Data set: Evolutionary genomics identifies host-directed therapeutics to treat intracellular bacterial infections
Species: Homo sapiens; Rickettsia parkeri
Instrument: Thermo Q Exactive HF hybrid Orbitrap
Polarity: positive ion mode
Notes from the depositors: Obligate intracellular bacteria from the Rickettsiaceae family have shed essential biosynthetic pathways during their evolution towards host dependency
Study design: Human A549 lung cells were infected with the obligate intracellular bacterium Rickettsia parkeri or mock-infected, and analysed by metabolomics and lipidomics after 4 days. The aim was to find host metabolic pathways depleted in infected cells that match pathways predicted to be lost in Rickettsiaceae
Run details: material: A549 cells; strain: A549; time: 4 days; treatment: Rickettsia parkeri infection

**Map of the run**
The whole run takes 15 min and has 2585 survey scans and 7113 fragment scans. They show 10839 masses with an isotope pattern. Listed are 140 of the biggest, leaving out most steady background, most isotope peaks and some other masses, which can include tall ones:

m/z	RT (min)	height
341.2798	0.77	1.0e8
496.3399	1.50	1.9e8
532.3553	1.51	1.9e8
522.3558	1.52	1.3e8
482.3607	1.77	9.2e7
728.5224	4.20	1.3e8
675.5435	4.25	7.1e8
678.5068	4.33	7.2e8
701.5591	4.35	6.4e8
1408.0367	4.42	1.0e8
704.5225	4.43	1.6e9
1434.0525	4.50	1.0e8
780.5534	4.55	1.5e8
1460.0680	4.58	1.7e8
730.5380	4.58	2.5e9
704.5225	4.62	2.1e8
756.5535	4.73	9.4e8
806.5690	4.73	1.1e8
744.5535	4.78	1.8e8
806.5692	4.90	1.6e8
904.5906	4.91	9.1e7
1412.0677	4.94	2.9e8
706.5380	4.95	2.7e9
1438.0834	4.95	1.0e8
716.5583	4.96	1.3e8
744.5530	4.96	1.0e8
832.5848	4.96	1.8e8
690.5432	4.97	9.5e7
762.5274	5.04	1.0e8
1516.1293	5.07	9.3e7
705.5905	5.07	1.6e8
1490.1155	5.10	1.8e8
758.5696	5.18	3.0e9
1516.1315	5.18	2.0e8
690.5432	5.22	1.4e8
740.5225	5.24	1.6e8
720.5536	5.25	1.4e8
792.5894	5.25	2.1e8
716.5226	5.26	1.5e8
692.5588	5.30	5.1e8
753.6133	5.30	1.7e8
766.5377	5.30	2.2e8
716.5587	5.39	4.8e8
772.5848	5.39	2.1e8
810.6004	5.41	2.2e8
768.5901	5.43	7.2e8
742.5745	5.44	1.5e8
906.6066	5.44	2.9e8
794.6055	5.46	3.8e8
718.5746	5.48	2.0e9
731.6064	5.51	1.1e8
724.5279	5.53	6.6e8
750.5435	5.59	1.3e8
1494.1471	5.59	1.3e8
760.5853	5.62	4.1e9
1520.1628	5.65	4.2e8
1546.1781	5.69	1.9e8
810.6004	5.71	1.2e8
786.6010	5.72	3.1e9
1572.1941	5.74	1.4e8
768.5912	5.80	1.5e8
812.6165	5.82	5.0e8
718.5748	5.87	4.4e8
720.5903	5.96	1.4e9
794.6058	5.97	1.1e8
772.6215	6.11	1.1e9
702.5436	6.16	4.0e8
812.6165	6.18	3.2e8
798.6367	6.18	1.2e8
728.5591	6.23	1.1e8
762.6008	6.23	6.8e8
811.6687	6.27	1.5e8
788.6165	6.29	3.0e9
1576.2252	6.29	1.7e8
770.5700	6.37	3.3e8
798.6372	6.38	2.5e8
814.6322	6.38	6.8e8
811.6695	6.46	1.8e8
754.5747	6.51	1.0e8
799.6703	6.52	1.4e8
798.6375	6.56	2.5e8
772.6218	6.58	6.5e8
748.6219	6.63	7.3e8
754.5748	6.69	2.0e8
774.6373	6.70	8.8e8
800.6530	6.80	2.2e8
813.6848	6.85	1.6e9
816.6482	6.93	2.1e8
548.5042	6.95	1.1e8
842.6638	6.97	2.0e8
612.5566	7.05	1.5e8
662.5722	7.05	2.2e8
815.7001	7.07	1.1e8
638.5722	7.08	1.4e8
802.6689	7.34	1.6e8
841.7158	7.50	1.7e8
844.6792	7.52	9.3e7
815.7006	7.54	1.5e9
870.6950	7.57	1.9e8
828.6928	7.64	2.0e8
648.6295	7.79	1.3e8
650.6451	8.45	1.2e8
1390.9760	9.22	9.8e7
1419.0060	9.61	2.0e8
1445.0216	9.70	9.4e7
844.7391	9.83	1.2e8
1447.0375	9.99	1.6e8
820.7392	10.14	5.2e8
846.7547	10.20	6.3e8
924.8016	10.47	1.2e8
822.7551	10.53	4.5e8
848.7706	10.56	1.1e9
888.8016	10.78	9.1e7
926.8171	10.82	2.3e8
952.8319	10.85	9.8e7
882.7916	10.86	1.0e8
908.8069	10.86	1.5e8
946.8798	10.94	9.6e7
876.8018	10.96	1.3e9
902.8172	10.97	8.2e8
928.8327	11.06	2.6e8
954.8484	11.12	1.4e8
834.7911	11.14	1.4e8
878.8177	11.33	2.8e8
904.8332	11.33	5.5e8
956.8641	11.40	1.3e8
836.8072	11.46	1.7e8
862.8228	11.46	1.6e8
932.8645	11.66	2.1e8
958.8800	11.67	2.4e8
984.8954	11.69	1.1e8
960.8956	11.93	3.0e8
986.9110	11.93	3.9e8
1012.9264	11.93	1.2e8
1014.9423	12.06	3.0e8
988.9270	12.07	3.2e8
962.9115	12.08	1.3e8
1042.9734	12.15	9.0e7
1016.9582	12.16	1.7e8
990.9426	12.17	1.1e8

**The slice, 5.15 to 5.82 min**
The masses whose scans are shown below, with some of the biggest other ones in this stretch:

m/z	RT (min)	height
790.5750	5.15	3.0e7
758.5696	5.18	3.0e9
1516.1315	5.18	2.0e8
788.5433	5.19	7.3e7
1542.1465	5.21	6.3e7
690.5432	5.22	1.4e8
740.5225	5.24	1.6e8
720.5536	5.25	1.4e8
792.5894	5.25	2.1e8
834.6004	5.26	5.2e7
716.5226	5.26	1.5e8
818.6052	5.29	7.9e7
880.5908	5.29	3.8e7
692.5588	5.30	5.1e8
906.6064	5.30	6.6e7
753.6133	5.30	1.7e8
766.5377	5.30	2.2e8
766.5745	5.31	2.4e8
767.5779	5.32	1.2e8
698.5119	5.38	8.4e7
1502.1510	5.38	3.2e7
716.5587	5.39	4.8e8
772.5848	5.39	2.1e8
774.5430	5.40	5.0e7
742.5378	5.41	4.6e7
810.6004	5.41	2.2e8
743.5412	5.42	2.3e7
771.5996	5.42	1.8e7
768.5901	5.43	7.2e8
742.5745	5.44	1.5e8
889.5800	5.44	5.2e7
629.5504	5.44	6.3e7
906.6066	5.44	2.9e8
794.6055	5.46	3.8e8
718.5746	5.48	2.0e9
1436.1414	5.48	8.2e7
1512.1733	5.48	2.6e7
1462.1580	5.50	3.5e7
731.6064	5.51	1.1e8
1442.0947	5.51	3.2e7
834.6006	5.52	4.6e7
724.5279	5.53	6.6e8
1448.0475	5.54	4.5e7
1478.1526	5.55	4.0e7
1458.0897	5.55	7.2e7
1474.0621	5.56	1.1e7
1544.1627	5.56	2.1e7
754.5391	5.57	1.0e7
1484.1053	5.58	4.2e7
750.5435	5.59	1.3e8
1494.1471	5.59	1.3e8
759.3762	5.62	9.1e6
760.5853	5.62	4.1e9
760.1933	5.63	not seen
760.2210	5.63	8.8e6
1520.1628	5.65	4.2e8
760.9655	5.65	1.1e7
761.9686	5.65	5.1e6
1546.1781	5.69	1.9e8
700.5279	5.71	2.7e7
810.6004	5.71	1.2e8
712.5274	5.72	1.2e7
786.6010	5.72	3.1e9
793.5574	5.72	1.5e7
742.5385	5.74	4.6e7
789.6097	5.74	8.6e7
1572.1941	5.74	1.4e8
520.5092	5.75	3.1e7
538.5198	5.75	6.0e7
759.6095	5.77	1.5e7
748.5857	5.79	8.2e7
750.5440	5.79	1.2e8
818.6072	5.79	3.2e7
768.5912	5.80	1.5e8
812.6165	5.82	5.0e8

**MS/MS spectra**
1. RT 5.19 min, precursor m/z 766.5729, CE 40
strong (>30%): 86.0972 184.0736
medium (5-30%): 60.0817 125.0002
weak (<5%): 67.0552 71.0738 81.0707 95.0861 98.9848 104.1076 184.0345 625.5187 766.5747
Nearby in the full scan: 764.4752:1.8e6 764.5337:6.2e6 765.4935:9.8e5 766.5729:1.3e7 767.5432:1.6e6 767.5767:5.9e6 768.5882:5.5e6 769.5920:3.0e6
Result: ether phosphatidylcholine; PC O-36:5; C44H80NO7P; [M+H]+.
Assigned peaks: 60.0817: C3H10N+; 86.0972: C5H12N+; 125.0002: C2H6O4P+; 184.0736: C5H15NO4P+; 766.5747: precursor

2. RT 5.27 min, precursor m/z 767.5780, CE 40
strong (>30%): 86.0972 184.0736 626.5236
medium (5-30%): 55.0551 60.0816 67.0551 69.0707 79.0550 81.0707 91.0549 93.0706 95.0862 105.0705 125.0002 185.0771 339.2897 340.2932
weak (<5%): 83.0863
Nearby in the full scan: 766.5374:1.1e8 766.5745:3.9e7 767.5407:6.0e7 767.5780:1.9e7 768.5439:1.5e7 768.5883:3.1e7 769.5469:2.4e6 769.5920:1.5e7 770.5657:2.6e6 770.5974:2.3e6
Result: Tentative composition C44H81NO7P+. The selected precursor is its M+1 isotope peak. The spectrum may be mixed.

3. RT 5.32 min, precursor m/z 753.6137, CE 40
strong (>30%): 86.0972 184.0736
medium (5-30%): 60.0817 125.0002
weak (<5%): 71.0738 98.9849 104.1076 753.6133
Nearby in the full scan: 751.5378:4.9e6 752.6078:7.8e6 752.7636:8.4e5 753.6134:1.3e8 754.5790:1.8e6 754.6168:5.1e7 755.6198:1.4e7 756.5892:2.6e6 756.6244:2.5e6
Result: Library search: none. Formula: undetermined. Small ions: 86.0972 C5H12N+, 60.0817 C3H10N+.

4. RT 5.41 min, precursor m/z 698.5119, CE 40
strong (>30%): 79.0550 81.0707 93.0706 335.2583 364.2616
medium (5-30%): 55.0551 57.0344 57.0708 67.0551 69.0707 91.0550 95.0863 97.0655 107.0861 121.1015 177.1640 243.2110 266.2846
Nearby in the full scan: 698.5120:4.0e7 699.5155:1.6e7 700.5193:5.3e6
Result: The ion is C39H73NO7P+. Class: Glycerophospholipids.
Assigned peaks: 55.0551: C4H7+; 57.0344: C3H5O+; 57.0708: C4H9+; 67.0551: C5H7+; 69.0707: C5H9+; 79.0550: C6H7+; 81.0707: C6H9+; 91.0550: C7H7+; 93.0706: C7H9+; 95.0863: C7H11+; 97.0655: C6H9O+; 107.0861: C8H11+; 121.1015: C9H13+; 177.1640: C13H21+

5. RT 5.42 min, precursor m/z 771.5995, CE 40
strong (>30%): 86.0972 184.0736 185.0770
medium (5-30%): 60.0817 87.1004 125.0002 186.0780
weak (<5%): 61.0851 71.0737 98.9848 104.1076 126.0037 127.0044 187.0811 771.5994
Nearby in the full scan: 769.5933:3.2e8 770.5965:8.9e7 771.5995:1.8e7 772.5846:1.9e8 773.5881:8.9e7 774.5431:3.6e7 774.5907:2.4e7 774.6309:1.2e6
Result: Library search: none. Formula: undetermined. Small ions: 86.0972 C5H12N+, 60.0817 C3H10N+.

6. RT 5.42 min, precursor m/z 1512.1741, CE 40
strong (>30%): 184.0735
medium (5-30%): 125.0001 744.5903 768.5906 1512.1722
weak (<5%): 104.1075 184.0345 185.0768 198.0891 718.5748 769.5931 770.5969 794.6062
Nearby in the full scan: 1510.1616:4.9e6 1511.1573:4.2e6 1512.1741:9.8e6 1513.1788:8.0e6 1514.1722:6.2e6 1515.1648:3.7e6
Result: Tentative composition C86H165N2O14P2+.
Assigned peaks: 125.0001: C2H6O4P+; 1512.1722: precursor

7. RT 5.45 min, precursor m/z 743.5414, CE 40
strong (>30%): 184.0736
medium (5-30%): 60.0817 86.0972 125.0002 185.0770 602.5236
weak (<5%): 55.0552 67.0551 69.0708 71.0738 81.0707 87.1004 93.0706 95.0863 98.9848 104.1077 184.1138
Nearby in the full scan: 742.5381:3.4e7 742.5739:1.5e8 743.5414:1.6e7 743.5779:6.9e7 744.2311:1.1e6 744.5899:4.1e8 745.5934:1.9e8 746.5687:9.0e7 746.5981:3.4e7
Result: The ion is C41H77NO8P+. Class: Glycerophospholipids. The selected precursor is its M+1 isotope peak. The spectrum may be mixed.

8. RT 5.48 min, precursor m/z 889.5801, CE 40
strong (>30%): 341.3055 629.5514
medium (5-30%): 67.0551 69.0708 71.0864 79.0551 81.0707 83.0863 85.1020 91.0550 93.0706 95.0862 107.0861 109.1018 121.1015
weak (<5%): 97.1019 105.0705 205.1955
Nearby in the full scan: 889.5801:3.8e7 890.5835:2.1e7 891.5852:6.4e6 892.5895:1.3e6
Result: The ion is C47H86O13P+.

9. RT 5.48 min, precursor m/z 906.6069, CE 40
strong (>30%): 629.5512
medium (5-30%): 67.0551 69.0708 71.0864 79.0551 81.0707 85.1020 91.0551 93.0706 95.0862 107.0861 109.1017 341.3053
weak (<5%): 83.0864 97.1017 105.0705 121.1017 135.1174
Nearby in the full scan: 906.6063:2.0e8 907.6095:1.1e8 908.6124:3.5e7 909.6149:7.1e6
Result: PI 38:3, C47H85O13P, [M+NH4]+; phosphatidylinositol by its class-specific fragments.
Assigned peaks: 67.0551: C5H7+; 69.0708: C5H9+; 71.0864: C5H11+; 79.0551: C6H7+; 81.0707: C6H9+; 83.0864: C6H11+; 85.1020: C6H13+; 91.0551: C7H7+; 93.0706: C7H9+; 95.0862: C7H11+; 107.0861: C8H11+; 109.1017: C8H13+; 121.1017: C9H13+

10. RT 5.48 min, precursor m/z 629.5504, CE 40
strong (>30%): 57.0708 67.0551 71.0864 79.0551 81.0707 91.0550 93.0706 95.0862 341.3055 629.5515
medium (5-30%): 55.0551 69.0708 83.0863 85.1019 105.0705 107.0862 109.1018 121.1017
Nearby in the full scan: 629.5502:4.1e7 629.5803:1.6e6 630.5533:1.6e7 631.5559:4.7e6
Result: Tentative composition C41H73O4+.
Assigned peaks: 55.0551: C4H7+; 57.0708: C4H9+; 67.0551: C5H7+; 69.0708: C5H9+; 71.0864: C5H11+; 79.0551: C6H7+; 81.0707: C6H9+; 83.0863: C6H11+; 85.1019: C6H13+; 91.0550: C7H7+; 93.0706: C7H9+; 95.0862: C7H11+; 105.0705: C8H9+; 107.0862: C8H11+; 109.1018: C8H13+; 121.1017: C9H13+; 629.5515: precursor

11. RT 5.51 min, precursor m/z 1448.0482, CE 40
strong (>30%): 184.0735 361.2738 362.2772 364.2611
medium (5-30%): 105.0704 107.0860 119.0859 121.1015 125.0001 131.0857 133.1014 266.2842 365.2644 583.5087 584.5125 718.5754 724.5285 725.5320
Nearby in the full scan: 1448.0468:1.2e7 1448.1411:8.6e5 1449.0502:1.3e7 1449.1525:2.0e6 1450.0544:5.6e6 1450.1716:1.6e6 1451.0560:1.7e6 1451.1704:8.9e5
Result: The ion is C82H149N2O14P2+. This ion alone may not settle the call.

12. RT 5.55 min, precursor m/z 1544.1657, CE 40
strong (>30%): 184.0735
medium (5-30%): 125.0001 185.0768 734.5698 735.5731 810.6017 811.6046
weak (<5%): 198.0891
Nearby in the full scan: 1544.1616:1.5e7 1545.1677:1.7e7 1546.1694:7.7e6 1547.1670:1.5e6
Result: Tentative composition C86H165N2O16P2+.
Assigned peaks: 125.0001: C2H6O4P+; 184.0735: C5H15NO4P+

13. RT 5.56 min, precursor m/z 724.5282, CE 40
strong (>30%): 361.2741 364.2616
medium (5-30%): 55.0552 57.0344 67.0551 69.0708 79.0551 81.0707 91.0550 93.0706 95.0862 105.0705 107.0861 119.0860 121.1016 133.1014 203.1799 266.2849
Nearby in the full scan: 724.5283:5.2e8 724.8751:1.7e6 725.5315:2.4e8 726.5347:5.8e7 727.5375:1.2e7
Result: The ion is C41H75NO7P+. Class: Glycerophospholipids.
Assigned peaks: 55.0552: C4H7+; 57.0344: C3H5O+; 67.0551: C5H7+; 69.0708: C5H9+; 79.0551: C6H7+; 81.0707: C6H9+; 91.0550: C7H7+; 93.0706: C7H9+; 95.0862: C7H11+; 105.0705: C8H9+; 107.0861: C8H11+; 119.0860: C9H11+; 121.1016: C9H13+; 133.1014: C10H13+; 203.1799: C15H23+

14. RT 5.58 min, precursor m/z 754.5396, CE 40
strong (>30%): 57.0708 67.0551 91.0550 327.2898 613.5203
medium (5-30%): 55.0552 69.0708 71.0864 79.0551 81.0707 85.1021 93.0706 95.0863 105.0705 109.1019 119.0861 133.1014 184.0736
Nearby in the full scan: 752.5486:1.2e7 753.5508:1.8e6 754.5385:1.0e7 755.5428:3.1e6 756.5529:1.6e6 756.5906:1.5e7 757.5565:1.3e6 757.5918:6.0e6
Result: The ion is C42H77NO8P+.
Assigned peaks: 55.0552: C4H7+; 57.0708: C4H9+; 67.0551: C5H7+; 69.0708: C5H9+; 71.0864: C5H11+; 79.0551: C6H7+; 81.0707: C6H9+; 85.1021: C6H13+; 91.0550: C7H7+; 93.0706: C7H9+; 95.0863: C7H11+; 105.0705: C8H9+; 109.1019: C8H13+; 119.0861: C9H11+; 133.1014: C10H13+; 184.0736: C5H15NO4P+

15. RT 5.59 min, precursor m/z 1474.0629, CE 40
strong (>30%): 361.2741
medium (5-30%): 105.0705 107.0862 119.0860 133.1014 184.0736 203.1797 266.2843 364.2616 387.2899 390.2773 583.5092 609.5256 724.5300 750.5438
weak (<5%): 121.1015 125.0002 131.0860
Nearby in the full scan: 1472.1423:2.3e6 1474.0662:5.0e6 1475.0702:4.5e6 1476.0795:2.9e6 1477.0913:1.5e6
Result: Likely the lipid LPE 36:4 (C41H76NO7P, [2M+Na]+). This ion alone may not settle the call.
Assigned peaks: 105.0705: C8H9+; 107.0862: C8H11+; 119.0860: C9H11+; 121.1015: C9H13+; 131.0860: C10H11+; 133.1014: C10H13+; 203.1797: C15H23+; 361.2741: C21H38NaO3+; 387.2899: C23H40NaO3+; 390.2773: C18H42NNaO4P+

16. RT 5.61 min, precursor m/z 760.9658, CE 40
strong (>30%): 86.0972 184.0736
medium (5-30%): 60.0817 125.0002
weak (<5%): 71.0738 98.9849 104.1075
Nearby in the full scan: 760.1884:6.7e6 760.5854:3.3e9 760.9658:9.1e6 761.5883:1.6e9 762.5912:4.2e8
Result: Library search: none. Formula: undetermined. Small ions: 86.0972 C5H12N+, 60.0817 C3H10N+. The spectrum may be mixed.

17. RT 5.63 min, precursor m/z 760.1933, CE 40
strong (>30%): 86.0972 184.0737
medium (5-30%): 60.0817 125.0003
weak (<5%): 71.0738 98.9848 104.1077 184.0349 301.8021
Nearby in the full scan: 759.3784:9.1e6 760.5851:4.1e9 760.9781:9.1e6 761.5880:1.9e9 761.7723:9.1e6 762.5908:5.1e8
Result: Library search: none. Formula: undetermined. Small ions: 86.0972 C5H12N+, 60.0817 C3H10N+.

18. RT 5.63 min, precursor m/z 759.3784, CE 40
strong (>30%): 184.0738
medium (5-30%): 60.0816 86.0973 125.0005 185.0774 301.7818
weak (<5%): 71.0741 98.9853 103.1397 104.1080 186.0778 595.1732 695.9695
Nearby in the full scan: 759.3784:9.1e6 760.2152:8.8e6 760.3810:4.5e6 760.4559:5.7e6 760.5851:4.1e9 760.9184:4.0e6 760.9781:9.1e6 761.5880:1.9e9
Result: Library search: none. Formula: undetermined. Small ions: 86.0973 C5H12N+, 60.0816 C3H10N+.

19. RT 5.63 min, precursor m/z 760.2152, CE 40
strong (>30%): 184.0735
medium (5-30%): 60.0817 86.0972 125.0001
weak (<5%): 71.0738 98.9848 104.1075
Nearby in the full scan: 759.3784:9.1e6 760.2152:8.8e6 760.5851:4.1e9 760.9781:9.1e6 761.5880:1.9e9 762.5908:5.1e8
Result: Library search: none. Formula: undetermined. Small ions: 86.0972 C5H12N+, 60.0817 C3H10N+. The spectrum may be mixed.

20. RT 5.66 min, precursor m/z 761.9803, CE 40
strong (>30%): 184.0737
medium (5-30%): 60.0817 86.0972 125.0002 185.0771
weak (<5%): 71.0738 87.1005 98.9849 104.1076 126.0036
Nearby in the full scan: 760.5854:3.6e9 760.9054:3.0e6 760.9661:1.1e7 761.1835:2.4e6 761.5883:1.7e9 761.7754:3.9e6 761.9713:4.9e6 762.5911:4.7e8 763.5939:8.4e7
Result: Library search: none. Formula: undetermined. Small ions: 86.0972 C5H12N+, 60.0817 C3H10N+.

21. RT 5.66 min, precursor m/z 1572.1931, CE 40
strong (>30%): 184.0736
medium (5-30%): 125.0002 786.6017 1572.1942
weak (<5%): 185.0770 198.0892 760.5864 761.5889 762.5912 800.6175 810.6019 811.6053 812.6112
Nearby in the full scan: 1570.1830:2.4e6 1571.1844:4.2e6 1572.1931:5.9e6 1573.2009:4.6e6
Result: Lipid PC 36:2 (C44H84NO8P, [2M+H]+); chains and positions are not fixed. This ion alone may not settle the call.
Assigned peaks: 125.0002: C2H6O4P+; 184.0736: C5H15NO4P+; 1572.1942: precursor

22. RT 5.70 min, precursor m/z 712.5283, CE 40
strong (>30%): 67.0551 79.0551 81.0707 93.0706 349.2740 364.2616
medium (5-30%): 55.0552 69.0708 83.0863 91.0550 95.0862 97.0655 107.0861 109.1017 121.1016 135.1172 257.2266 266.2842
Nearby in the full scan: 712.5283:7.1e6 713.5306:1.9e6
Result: The ion is C40H75NO7P+.
Assigned peaks: 55.0552: C4H7+; 67.0551: C5H7+; 69.0708: C5H9+; 79.0551: C6H7+; 81.0707: C6H9+; 83.0863: C6H11+; 91.0550: C7H7+; 93.0706: C7H9+; 95.0862: C7H11+; 97.0655: C6H9O+; 107.0861: C8H11+; 109.1017: C8H13+; 121.1016: C9H13+; 135.1172: C10H15+

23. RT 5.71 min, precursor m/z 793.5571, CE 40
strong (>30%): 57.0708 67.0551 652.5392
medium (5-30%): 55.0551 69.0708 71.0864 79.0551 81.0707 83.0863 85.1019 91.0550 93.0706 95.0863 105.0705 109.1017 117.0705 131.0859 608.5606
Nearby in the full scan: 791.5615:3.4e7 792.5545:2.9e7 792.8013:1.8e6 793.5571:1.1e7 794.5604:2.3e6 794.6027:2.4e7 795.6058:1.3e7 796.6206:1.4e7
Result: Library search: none. Formula: undetermined. Small ions: 131.0859 C10H11+, 117.0705 C9H9+, 109.1017 C8H13+, 105.0705 C8H9+, 95.0863 C7H11+, 93.0706 C7H9+, 91.0550 C7H7+, 85.1019 C6H13+, 83.0863 C6H11+, 81.0707 C6H9+, 79.0551 C6H7+, 71.0864 C5H11+, 69.0708 C5H9+, 67.0551 C5H7+, 57.0708 C4H9+, 55.0551 C4H7+. Commonly read as 91.0550 (benzyl or tropylium), though other structures fit.

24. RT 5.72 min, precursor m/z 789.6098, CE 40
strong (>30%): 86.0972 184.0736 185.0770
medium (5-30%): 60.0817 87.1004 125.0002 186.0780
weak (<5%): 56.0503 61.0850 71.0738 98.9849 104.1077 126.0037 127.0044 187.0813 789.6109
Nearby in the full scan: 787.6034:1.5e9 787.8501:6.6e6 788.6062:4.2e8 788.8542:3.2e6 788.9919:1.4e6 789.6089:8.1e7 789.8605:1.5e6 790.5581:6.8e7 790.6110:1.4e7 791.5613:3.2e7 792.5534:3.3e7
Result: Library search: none. Formula: undetermined. Small ions: 86.0972 C5H12N+, 60.0817 C3H10N+.

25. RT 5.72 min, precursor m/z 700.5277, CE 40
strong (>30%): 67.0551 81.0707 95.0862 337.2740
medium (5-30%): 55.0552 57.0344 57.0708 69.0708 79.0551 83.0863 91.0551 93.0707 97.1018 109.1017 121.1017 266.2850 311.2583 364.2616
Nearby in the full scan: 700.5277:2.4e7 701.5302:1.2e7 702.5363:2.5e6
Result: The ion is C39H75NO7P+.
Assigned peaks: 55.0552: C4H7+; 57.0344: C3H5O+; 57.0708: C4H9+; 67.0551: C5H7+; 69.0708: C5H9+; 79.0551: C6H7+; 81.0707: C6H9+; 83.0863: C6H11+; 91.0551: C7H7+; 93.0707: C7H9+; 95.0862: C7H11+; 97.1018: C7H13+; 109.1017: C8H13+; 121.1017: C9H13+; 266.2850: C18H36N+

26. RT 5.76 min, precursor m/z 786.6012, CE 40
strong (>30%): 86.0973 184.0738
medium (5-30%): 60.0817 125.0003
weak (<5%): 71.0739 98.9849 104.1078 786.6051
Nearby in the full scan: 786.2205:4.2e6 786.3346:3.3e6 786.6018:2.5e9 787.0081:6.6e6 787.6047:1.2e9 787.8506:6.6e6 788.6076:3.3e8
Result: Appears at about the same time as scan 21, and the two masses fit one molecule, C44H84NO8P, as [2M+H]+ there and [M+H]+ here. phosphatidylcholine; PC 36:2; C44H84NO8P; [M+H]+.
Assigned peaks: 60.0817: C3H10N+; 86.0973: C5H12N+; 125.0003: C2H6O4P+; 184.0738: C5H15NO4P+; 786.6051: precursor

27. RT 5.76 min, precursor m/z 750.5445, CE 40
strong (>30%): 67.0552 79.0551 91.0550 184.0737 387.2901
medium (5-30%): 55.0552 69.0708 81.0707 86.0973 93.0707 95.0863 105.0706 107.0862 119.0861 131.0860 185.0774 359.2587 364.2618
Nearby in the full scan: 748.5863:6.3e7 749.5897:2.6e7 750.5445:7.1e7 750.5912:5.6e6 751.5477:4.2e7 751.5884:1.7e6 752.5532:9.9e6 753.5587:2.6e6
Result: The ion is C43H77NO7P+.
Assigned peaks: 55.0552: C4H7+; 67.0552: C5H7+; 69.0708: C5H9+; 79.0551: C6H7+; 81.0707: C6H9+; 86.0973: C5H12N+; 91.0550: C7H7+; 93.0707: C7H9+; 95.0863: C7H11+; 105.0706: C8H9+; 107.0862: C8H11+; 119.0861: C9H11+; 131.0860: C10H11+; 184.0737: C5H15NO4P+

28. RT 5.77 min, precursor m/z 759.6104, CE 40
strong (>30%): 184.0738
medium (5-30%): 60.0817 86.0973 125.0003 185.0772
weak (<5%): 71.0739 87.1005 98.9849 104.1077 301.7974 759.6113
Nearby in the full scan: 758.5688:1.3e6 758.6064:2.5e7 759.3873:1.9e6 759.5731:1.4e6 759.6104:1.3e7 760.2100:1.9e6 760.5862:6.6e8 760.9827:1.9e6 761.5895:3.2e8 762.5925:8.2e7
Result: Tentative composition C43H85NO7P+.

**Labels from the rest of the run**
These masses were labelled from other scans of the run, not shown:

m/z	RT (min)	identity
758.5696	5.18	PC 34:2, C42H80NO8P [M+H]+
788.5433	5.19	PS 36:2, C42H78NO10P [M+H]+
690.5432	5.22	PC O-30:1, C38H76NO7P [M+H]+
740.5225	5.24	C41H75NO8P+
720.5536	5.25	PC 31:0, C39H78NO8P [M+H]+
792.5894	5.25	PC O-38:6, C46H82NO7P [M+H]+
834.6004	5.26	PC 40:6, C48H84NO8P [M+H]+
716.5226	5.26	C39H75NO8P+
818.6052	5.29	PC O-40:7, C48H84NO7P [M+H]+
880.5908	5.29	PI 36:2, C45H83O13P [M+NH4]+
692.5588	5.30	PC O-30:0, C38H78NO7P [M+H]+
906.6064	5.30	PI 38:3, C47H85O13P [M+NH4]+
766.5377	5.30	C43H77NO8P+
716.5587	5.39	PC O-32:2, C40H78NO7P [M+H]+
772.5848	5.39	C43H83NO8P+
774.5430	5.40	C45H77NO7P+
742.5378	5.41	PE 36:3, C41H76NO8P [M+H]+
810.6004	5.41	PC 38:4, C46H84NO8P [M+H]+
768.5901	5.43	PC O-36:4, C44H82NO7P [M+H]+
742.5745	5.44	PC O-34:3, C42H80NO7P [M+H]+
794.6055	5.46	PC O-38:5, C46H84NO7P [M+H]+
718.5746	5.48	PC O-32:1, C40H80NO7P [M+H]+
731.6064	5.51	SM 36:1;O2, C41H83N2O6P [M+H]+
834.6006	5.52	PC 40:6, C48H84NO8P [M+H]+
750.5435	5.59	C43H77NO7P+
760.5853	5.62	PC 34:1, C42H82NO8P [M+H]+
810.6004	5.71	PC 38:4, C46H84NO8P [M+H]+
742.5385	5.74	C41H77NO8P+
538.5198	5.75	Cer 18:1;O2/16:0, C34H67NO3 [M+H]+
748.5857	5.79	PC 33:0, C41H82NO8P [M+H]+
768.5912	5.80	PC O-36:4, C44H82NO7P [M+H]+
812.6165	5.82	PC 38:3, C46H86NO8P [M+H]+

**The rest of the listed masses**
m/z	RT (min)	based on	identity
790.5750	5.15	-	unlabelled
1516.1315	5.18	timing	probably [2M+H]+ of the molecule that gives 758.5696 (PC 34:2)
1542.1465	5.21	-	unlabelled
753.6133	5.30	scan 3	unlabelled
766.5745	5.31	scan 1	PC O-36:5, C44H80NO7P [M+H]+
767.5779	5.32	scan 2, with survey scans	probably an isotope peak of 766.5745
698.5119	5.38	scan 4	C39H73NO7P+
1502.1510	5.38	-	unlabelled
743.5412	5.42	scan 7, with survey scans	probably an isotope peak of 742.5378
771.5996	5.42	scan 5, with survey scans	probably an isotope peak of 768.5901
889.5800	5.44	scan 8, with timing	probably [M+H]+ of the molecule that gives 906.6066 (PI 38:3)
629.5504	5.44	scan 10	tentatively C41H73O4+
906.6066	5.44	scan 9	PI 38:3, C47H85O13P [M+NH4]+
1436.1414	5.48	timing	probably [2M+H]+ of the molecule that gives 718.5746 (PC O-32:1)
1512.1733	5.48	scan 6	tentatively C86H165N2O14P2+
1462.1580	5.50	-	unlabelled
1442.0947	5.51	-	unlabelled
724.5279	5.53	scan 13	C41H75NO7P+
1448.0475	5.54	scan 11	probably C82H149N2O14P2+
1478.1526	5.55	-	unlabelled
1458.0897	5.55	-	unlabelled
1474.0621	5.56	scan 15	likely LPE 36:4, C41H76NO7P [2M+Na]+
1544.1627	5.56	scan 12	tentatively C86H165N2O16P2+
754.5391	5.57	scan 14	C42H77NO8P+
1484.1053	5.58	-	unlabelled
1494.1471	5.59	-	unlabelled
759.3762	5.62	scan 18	unlabelled
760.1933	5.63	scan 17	unlabelled
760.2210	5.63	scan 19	unlabelled
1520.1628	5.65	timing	probably [2M+H]+ of the molecule that gives 760.5853 (PC 34:1)
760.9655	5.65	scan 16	unlabelled
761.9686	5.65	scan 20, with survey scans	probably an isotope peak of 760.9655
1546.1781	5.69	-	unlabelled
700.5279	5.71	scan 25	C39H75NO7P+
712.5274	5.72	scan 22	C40H75NO7P+
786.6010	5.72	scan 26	PC 36:2, C44H84NO8P [M+H]+
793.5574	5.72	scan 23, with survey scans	probably an isotope peak of 790.5590
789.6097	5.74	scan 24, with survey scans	probably an isotope peak of 786.6010
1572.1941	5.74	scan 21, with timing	probably [2M+H]+ of the molecule that gives 786.6010 (PC 36:2)
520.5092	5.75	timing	probably [M+H-H2O]+ of the molecule that gives 538.5198 (Cer 18:1;O2/16:0)
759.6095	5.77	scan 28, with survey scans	probably an isotope peak of 758.6057
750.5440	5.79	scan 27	C43H77NO7P+
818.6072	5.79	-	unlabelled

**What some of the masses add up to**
- At 5.18 min, 2 masses probably come from one molecule, PC 34:2 (C42H80NO8P): 758.5696 [M+H]+ and 1516.1315 [2M+H]+.
- At 5.44 min, 2 masses probably come from one molecule, PI 38:3 (C47H85O13P): 906.6066 [M+NH4]+ and 889.5800 [M+H]+.
- At 5.48 min, 2 masses probably come from one molecule, PC O-32:1 (C40H80NO7P): 718.5746 [M+H]+ and 1436.1414 [2M+H]+.
- At 5.62 min, 2 masses probably come from one molecule, PC 34:1 (C42H82NO8P): 760.5853 [M+H]+ and 1520.1628 [2M+H]+.
- At 5.72 min, 2 masses probably come from one molecule, PC 36:2 (C44H84NO8P): 786.6010 [M+H]+ and 1572.1941 [2M+H]+.
- At 5.75 min, 2 masses probably come from one molecule, Cer 18:1;O2/16:0 (C34H67NO3): 538.5198 [M+H]+ and 520.5092 [M+H-H2O]+.